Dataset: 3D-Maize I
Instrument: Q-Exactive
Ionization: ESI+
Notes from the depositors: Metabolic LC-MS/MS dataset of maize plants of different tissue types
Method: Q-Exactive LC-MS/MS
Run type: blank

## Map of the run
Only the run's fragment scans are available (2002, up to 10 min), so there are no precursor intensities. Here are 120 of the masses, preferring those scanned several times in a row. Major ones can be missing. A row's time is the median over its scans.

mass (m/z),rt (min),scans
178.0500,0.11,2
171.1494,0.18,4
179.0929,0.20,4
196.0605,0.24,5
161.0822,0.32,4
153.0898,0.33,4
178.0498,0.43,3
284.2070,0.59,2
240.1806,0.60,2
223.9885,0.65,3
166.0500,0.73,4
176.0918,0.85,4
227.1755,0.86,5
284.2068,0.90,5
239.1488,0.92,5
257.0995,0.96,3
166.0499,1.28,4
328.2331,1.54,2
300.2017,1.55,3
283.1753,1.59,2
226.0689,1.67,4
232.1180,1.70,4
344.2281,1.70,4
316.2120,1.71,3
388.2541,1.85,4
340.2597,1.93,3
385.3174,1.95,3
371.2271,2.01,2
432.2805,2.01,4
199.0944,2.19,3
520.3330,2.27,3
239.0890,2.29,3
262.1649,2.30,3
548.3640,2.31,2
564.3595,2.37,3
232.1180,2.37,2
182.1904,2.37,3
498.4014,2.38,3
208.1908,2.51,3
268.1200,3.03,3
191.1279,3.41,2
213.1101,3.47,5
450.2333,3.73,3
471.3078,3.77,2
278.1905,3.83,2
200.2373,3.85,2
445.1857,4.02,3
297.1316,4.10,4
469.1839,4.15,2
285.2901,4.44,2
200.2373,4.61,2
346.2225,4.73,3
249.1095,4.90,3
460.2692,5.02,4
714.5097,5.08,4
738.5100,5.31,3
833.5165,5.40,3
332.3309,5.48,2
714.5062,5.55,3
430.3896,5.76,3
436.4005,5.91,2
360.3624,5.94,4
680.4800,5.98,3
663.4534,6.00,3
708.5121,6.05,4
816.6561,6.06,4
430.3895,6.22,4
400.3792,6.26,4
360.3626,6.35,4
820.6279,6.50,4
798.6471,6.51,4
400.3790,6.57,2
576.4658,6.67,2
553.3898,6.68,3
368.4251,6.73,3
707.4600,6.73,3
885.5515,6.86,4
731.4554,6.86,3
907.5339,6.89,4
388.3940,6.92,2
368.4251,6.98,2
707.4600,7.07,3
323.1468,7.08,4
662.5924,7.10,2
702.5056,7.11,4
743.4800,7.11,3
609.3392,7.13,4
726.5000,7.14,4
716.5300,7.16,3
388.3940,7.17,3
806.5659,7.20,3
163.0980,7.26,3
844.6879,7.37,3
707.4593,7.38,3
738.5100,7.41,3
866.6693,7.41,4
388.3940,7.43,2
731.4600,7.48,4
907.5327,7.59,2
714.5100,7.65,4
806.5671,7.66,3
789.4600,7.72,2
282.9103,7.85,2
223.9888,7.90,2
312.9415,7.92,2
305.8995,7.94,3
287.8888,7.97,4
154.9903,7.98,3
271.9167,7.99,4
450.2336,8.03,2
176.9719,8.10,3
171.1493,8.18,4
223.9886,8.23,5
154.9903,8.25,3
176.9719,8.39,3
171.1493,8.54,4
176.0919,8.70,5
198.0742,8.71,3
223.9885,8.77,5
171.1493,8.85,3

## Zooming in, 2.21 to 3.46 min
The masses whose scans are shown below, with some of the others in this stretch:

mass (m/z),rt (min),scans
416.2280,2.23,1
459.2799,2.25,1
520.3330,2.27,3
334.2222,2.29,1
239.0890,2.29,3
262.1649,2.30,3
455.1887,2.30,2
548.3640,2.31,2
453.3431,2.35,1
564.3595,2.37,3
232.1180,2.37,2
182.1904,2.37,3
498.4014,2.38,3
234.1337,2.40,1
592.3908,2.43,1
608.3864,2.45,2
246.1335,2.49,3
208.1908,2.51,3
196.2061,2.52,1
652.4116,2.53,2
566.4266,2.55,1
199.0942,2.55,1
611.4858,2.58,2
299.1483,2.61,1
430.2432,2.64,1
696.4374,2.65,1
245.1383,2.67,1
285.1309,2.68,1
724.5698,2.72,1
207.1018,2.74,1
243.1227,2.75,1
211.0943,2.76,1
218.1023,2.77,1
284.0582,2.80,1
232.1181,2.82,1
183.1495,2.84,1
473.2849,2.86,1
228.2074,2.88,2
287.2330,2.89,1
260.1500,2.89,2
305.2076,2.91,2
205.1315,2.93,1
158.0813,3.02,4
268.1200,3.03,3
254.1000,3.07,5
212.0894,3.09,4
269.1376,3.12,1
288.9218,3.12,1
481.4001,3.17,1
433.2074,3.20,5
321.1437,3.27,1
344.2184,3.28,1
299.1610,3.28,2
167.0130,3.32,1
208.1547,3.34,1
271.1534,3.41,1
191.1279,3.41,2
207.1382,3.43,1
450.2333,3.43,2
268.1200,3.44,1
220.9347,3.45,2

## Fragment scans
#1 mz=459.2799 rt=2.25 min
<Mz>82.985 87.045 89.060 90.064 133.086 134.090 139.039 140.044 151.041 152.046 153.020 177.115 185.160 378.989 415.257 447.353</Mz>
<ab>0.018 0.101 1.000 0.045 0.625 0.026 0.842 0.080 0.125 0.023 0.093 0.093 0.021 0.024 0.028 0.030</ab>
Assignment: Likely decaethylene glycol, OCCOCCOCCOCCOCCOCCOCCOCCOCCOCCO (C20H42O11, [M+H]+). Confidence 0.85. Likely class: Organooxygen compounds.
Possible structures for C20H42O11 [M+H]+ (probability):
decaethylene glycol, OCCOCCOCCOCCOCCOCCOCCOCCOCCOCCO: 0.85
other: 0.15
Peaks:
139.039 C7H7O3+
133.086 C6H13O3+
89.060 C4H9O2+
87.045 C4H7O2+

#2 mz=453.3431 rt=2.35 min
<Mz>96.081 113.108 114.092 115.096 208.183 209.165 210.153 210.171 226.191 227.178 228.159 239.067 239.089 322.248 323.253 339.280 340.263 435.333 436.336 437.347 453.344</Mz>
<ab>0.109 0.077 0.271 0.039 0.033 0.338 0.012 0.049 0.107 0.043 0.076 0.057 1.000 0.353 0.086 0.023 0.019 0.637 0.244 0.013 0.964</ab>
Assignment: The ion is C24H45N4O4+. A better scan would help confirm this.

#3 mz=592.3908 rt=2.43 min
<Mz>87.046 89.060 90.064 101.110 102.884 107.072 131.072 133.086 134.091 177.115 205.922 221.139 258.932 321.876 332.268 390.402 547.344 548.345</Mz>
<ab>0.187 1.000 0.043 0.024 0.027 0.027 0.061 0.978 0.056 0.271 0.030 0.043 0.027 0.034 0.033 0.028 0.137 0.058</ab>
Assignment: Best ion formula, uncertain: C26H58NO13+. A better scan would help confirm this. Confidence 0.72.
Peaks:
221.139 C10H21O5+
177.115 C11H15NO+•
133.086 C6H13O3+
131.072 C6H11O3+
89.060 C4H9O2+

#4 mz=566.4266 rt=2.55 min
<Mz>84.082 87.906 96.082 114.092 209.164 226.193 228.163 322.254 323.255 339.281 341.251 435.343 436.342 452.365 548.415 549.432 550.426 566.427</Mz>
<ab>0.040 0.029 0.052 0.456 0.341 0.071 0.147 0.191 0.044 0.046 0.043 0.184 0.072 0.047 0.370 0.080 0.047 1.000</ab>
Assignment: Small ions: 96.082 C6H10N+, 84.082 C5H10N+. Formula: undetermined. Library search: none.

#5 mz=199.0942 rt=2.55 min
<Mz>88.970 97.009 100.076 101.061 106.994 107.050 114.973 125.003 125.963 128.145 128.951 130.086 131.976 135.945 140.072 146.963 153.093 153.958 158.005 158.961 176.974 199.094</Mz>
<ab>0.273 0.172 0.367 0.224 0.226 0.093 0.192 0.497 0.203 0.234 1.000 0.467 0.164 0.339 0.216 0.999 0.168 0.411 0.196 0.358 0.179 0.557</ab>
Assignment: Formula: undetermined. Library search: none.

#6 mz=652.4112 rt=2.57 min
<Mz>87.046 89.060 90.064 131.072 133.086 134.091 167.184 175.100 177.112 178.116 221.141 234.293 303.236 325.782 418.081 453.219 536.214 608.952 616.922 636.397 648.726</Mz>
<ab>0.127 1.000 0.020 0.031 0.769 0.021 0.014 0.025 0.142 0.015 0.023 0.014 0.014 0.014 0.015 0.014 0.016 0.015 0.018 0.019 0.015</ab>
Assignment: Likely HO-PEG14-OH, OCCOCCOCCOCCOCCOCCOCCOCCOCCOCCOCCOCCOCCOCCO (C28H58O15, [M+NH4]+). A better scan would help confirm this. Confidence 0.78.
Possible structures for C28H58O15 [M+NH4]+ (probability):
HO-PEG14-OH, OCCOCCOCCOCCOCCOCCOCCOCCOCCOCCOCCOCCOCCOCCO: 0.78
other: 0.22
Peaks:
177.112 C8H17O4+
133.086 C6H13O3+
89.060 C4H9O2+

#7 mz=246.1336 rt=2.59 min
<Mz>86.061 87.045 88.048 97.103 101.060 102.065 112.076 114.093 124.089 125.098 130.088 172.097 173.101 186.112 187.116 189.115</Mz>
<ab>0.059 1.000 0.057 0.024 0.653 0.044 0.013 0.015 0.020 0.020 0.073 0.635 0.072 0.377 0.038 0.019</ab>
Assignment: Best ion formula, uncertain: C11H20NO5+. Another ion of the same compound would help confirm this. Confidence 0.75.
Peaks:
186.112 C9H16NO3+ (C2H4O2 lost)
172.097 C8H14NO3+ (C3H6O2 lost)
101.060 C5H9O2+ (C6H11NO3 lost)
87.045 C4H7O2+ (C7H13NO3 lost)
86.061 C4H8NO+ (C7H12O4 lost)

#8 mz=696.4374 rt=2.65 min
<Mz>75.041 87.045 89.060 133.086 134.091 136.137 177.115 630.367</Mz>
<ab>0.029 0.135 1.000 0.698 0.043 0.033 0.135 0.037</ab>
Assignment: Likely HO-PEG15-OH, OCCOCCOCCOCCOCCOCCOCCOCCOCCOCCOCCOCCOCCOCCOCCO (C30H62O16, [M+NH4]+). Confidence 0.89. Likely class: Organooxygen compounds.
Possible structures for C30H62O16 [M+NH4]+ (probability):
HO-PEG15-OH, OCCOCCOCCOCCOCCOCCOCCOCCOCCOCCOCCOCCOCCOCCOCCO: 0.89
other: 0.11
Peaks:
133.086 C6H13O3+
89.060 C4H9O2+
87.045 C4H7O2+

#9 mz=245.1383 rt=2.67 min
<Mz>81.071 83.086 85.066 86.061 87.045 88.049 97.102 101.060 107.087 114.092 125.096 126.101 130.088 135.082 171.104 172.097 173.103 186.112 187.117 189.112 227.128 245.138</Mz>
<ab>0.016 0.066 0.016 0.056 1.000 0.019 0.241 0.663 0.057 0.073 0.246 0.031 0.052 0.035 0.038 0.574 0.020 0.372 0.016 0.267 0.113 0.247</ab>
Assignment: Best ion formula, uncertain: C12H21O5+. The call may need more than this one scan. Confidence 0.75.
Peaks:
245.138 C12H21O5+ precursor
125.096 C8H13O+ (C4H8O4 lost)
101.060 C5H9O2+ (C7H12O3 lost)
97.102 C7H13+ (C5H8O5 lost)
87.045 C4H7O2+ (C8H14O3 lost)
83.086 C6H11+ (C6H10O5 lost)

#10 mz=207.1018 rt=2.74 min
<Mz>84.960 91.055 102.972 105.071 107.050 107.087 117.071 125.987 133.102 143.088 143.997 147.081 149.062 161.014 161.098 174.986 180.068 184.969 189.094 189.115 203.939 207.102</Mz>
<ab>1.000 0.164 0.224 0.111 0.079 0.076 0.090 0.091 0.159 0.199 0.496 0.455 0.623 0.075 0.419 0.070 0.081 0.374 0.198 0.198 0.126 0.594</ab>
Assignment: Best ion formula, uncertain: C12H15O3+. Much of the strong signal is not assigned to this ion.

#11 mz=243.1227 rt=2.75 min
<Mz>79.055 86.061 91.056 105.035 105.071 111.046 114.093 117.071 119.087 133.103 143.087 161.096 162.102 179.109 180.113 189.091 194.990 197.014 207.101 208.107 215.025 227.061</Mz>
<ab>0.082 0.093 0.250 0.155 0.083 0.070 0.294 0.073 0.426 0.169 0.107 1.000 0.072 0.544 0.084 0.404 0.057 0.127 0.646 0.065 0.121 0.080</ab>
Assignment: Mass differences fit 2 H2O to 207.101, 3 H2O to 189.091. Small ions: 143.087 C11H11+, 133.103 C10H13+, 117.071 C9H9+, 105.071 C8H9+, 86.061 C4H8NO+, 79.055 C6H7+. Formula: undetermined. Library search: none.

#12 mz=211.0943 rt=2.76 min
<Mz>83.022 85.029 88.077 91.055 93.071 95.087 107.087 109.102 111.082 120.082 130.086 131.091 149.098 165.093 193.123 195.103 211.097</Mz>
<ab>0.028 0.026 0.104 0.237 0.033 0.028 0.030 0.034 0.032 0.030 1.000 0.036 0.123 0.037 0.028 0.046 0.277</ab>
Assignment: Formula: undetermined. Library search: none.

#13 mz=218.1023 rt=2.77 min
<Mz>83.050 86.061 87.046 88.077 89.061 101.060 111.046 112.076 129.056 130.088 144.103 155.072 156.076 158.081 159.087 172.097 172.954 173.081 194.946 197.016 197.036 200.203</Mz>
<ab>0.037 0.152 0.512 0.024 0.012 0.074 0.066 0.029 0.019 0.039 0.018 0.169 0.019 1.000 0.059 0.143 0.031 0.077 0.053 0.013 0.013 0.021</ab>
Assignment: Best ion formula, uncertain: C9H16NO5+. The call may need more than this one scan. Confidence 0.84.
Peaks:
173.081 C8H13O4+ (CH3NO lost)
172.097 C8H14NO3+ (CH2O2 lost)
158.081 C7H12NO3+ (C2H4O2 lost)
101.060 C5H9O2+ (C4H7NO3 lost)
87.046 C4H7O2+ (C5H9NO3 lost)
86.061 C4H8NO+ (C5H8O4 lost)

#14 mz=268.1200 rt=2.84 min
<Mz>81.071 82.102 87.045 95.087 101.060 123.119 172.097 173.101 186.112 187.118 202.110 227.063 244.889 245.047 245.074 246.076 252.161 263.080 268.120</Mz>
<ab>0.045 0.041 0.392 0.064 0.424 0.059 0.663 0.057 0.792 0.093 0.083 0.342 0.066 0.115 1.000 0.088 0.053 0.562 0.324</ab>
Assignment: Small ions: 101.060 C5H9O2+, 95.087 C7H11+, 87.045 C4H7O2+. Formula: undetermined. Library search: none.

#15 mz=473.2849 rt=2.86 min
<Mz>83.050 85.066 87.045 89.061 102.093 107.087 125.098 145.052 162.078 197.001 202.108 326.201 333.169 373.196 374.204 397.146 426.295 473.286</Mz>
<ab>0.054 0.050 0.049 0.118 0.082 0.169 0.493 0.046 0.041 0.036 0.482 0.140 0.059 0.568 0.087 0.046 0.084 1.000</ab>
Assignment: Small ions: 102.093 C5H12NO+, 89.061 C4H9O2+, 87.045 C4H7O2+, 85.066 C5H9O+, 83.050 C5H7O+. Commonly read as 89.061 (polyethylene glycol unit), though other structures fit. Formula: undetermined. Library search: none.

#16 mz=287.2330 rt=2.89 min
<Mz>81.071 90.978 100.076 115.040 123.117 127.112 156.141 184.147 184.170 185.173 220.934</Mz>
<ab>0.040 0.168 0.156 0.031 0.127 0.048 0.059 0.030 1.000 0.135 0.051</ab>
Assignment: Small ions: 123.117 C9H15+, 100.076 C5H10NO+. Formula: undetermined. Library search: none.

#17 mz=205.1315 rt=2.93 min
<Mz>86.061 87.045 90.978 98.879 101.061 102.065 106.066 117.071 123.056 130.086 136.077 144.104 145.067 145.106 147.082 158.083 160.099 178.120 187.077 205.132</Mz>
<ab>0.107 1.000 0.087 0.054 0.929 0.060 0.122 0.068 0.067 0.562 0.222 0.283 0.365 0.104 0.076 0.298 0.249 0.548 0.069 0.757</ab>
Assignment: The ion is C10H18N2NaO+. A better scan would help confirm this. Much of the strong signal is not assigned to this ion.

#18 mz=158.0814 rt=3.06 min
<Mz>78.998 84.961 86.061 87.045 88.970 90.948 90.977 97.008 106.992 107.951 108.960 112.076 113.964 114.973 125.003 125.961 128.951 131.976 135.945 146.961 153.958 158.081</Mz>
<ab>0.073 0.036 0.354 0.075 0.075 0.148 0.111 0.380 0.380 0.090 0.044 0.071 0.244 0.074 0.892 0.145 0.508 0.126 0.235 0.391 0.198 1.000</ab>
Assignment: The ion is C7H12NO3+. Another ion of the same compound would help confirm this. Much of the strong signal is not assigned to this ion.

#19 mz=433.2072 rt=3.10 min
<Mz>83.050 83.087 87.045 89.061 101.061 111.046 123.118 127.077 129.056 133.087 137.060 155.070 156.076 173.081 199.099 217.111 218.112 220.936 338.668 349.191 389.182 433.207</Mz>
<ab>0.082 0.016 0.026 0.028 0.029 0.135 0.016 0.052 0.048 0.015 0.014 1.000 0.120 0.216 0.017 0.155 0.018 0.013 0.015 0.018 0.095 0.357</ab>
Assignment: C20H33O10+; most likely C20H32O10 as [M+H]+. No structure assigned. A better scan would help confirm this. Confidence 0.71.
Possible structures for C20H32O10 [M+H]+ (probability):
1,4,7,14,17,20-hexaoxacyclohexacosane-8,13,21,26-tetrone, O=C1CCCCC(=O)OCCOCCOC(=O)CCCCC(=O)OCCOCCO1: 0.21
other: 0.79
Peaks:
433.207 C20H33O10+ precursor
389.182 C18H29O9+ (C2H4O lost)
173.081 C8H13O4+
155.070 C8H11O3+
129.056 C6H9O3+
127.077 C7H11O2+
83.050 C5H7O+

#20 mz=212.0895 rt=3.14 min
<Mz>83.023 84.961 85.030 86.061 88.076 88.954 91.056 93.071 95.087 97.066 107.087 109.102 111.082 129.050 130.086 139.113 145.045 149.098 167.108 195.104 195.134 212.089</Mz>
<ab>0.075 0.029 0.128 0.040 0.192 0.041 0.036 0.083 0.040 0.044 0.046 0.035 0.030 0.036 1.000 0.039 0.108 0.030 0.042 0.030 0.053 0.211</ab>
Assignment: Best ion formula, uncertain: C8H15NNaO4+. Confidence 0.51.
Peaks:
212.089 C8H15NNaO4+ precursor
130.086 C6H12NO2+ (C2H3NaO2 lost)
107.087 C8H11+
97.066 C6H9O+ (C2H6NNaO3 lost)
95.087 C7H11+ (CH4NNaO4 lost)
93.071 C7H9+
88.076 C4H10NO+ (C4H5NaO3 lost)

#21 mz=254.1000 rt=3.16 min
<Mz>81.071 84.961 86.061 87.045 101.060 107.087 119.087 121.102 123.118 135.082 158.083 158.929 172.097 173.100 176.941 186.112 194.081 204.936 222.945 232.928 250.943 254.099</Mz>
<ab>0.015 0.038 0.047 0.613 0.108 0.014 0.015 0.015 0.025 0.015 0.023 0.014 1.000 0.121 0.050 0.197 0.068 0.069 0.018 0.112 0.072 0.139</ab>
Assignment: [M+Na]+ of C10H17NO5; best candidate, uncertain: 2-[acetyl(2-acetyloxyethyl)amino]ethyl acetate, CC(=O)OCCN(CCOC(C)=O)C(C)=O. Confidence 0.63. Likely class: Carboxylic acids and derivatives.
Possible structures for C10H17NO5 [M+Na]+ (probability):
2-[acetyl(2-acetyloxyethyl)amino]ethyl acetate, CC(=O)OCCN(CCOC(C)=O)C(C)=O: 0.63
other: 0.37
Peaks:
254.099 C10H17NNaO5+ precursor
194.081 C10H12NO3+
172.097 C8H14NO3+ (C2H3NaO2 lost)
101.060 C5H9O2+ (C5H8NNaO3 lost)
87.045 C4H7O2+ (C6H10NNaO3 lost)
86.061 C4H8NO+ (C6H9NaO4 lost)

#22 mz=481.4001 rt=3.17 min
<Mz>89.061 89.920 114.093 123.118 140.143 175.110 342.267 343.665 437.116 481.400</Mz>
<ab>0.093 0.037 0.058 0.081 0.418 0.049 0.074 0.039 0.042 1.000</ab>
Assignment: [M+H]+ of C28H52N2O4; best candidate, uncertain: Bis(2,2,6,6-tetramethyl-4-piperidyl)sebacate, CC1(C)CC(OC(=O)CCCCCCCCC(=O)OC2CC(C)(C)NC(C)(C)C2)CC(C)(C)N1. Confidence 0.62. Likely class: Fatty Acyls. A better scan would help confirm this.
Possible structures for C28H52N2O4 [M+H]+ (probability):
Bis(2,2,6,6-tetramethyl-4-piperidyl)sebacate, CC1(C)CC(OC(=O)CCCCCCCCC(=O)OC2CC(C)(C)NC(C)(C)C2)CC(C)(C)N1: 0.62
CCCCCCCC(C(=O)OC1CC(C)(C)NC(C)(C)C1)C(=O)OC1CC(C)(C)NC(C)(C)C1: 0.03
other: 0.35
Peaks:
481.400 C28H53N2O4+ precursor
140.143 C9H18N+
123.118 C9H15+
114.093 C6H12NO+

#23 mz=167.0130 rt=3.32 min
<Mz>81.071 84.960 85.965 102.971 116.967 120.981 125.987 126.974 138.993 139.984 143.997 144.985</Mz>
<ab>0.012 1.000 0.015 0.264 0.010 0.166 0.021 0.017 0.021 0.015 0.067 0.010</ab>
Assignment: Likely inorganic or metal-containing ion. Confidence 0.80.

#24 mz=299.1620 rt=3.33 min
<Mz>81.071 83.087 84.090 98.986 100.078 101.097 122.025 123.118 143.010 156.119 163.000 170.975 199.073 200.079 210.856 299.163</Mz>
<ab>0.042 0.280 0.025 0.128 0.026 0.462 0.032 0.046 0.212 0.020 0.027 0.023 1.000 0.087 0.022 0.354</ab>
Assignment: Likely Bis(2-butoxyethyl) hydrogen phosphate, CCCCOCCOP(=O)(O)OCCOCCCC or a close isomer (C12H27O6P, [M+H]+). Confidence 0.77. Likely class: Organic phosphoric acids and derivatives. A better scan would help confirm this.
Possible structures for C12H27O6P [M+H]+ (probability):
Bis(2-butoxyethyl) hydrogen phosphate, CCCCOCCOP(=O)(O)OCCOCCCC: 0.28
other: 0.72
Peaks:
299.163 C12H28O6P+ precursor
199.073 C6H16O5P+ (C6H12O lost)
143.010 C2H8O5P+ (C10H20O lost)
101.097 C6H13O+ (C6H15O5P lost)
98.986 H4O4P+
83.087 C6H11+
81.071 C6H9+

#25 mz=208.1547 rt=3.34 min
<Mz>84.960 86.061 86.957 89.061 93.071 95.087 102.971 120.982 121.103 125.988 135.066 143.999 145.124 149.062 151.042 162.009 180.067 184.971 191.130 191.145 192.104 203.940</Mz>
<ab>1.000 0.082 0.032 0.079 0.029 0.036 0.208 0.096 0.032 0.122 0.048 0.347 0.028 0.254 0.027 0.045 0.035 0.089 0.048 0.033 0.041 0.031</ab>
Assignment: Best ion formula, uncertain: C9H22NO4+. Another ion of the same compound would help confirm this. Much of the strong signal is not assigned to this ion.

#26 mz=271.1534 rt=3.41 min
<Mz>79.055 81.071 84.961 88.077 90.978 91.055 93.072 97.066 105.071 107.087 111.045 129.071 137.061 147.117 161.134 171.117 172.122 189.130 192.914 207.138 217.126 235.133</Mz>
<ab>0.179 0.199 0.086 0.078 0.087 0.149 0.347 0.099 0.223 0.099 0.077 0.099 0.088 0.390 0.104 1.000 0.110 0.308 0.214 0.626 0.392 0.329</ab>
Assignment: Mass differences fit 2 H2O to 235.133, CH2O2 + H2O to 207.138. Small ions: 161.134 C12H17+, 137.061 C8H9O2+, 129.071 C10H9+, 107.087 C8H11+, 91.055 C7H7+, 88.077 C4H10NO+. Formula: undetermined. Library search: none.

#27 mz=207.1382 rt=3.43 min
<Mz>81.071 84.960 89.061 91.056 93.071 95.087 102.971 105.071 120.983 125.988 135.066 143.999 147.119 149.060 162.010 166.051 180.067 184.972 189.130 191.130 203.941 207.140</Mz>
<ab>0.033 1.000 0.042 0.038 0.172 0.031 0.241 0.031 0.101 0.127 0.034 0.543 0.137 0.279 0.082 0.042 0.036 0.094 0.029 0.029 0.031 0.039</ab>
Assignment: The ion is C13H19O2+. A better scan would help confirm this. Much of the strong signal is not assigned to this ion.

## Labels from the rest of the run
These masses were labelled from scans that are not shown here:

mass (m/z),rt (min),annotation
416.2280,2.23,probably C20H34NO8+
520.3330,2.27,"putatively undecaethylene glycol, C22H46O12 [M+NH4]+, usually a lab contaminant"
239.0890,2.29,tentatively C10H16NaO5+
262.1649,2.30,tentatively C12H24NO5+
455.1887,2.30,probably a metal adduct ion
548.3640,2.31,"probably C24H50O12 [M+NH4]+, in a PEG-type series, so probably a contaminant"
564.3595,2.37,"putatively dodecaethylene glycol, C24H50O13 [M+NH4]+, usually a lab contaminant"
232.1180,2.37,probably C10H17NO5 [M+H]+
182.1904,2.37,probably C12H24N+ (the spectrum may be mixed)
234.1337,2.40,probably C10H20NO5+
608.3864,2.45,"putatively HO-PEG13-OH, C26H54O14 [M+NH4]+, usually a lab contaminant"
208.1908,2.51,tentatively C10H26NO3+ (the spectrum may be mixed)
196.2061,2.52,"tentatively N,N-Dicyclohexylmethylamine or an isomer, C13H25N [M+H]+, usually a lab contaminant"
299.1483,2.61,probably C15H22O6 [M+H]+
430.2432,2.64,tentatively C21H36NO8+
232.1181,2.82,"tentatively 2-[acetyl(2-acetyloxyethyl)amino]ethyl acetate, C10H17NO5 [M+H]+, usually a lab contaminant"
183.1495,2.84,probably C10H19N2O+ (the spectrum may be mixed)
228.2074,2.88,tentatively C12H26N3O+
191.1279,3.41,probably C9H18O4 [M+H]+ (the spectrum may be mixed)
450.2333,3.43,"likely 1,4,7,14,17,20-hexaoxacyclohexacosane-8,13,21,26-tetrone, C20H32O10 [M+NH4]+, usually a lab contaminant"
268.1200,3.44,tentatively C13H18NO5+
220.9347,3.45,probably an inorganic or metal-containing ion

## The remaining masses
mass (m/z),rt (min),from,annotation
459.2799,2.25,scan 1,"likely decaethylene glycol, C20H42O11 [M+H]+, usually a lab contaminant"
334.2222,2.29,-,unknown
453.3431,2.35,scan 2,probably C24H45N4O4+
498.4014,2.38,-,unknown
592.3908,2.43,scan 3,"tentatively C26H58NO13+, in a PEG-type series, so probably a contaminant"
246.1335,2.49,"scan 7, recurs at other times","tentatively C11H20NO5+ (perhaps background, or a peak's tail)"
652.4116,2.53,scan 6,"likely HO-PEG14-OH, C28H58O15 [M+NH4]+, usually a lab contaminant"
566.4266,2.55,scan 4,unknown
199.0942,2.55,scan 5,unknown
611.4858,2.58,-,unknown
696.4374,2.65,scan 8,"likely HO-PEG15-OH, C30H62O16 [M+NH4]+, usually a lab contaminant"
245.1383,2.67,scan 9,tentatively C12H21O5+
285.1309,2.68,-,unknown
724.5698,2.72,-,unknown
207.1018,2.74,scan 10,tentatively C12H15O3+ (the spectrum may be mixed)
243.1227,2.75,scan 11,unknown
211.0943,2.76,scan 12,unknown
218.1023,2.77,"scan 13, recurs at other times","tentatively C9H16NO5+ (perhaps background, or a peak's tail)"
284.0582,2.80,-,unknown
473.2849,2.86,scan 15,unknown
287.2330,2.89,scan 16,unknown
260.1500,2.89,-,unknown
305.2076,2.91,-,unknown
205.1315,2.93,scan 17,probably C10H18N2NaO+ (the spectrum may be mixed)
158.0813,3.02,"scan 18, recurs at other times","probably C7H12NO3+ (the spectrum may be mixed) (perhaps background, or a peak's tail)"
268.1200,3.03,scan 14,unknown
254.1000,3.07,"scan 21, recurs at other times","tentatively 2-[acetyl(2-acetyloxyethyl)amino]ethyl acetate, C10H17NO5 [M+Na]+, usually a lab contaminant (perhaps background, or a peak's tail)"
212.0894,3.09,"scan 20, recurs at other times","tentatively C8H15NNaO4+ (perhaps background, or a peak's tail)"
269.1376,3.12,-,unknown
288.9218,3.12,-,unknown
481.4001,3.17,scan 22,"tentatively Bis(2,2,6,6-tetramethyl-4-piperidyl)sebacate, C28H52N2O4 [M+H]+, usually a lab contaminant"
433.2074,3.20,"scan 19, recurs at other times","probably C20H32O10 [M+H]+ (perhaps background, or a peak's tail)"
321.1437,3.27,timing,"probably [M+Na]+ of the molecule that gives 299.1610 (likely Bis(2-butoxyethyl) hydrogen phosphate or an isomer), usually a lab contaminant"
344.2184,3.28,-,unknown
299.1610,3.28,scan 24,"likely Bis(2-butoxyethyl) hydrogen phosphate or an isomer, C12H27O6P [M+H]+, usually a lab contaminant"
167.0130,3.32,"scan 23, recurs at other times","probably an inorganic or metal-containing ion (perhaps background, or a peak's tail)"
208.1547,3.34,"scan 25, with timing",probably [M+NH4]+ of the molecule that gives 191.1279 (C9H18O4)
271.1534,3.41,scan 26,unknown
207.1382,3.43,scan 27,probably C13H19O2+ (the spectrum may be mixed)

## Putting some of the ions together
- At 3.28 min, 2 masses probably come from one molecule, likely Bis(2-butoxyethyl) hydrogen phosphate or an isomer (C12H27O6P), usually a lab contaminant: 299.1610 [M+H]+ and 321.1437 [M+Na]+.
- At 3.41 min, 2 masses probably come from one molecule, C9H18O4: 191.1279 [M+H]+ and 208.1547 [M+NH4]+.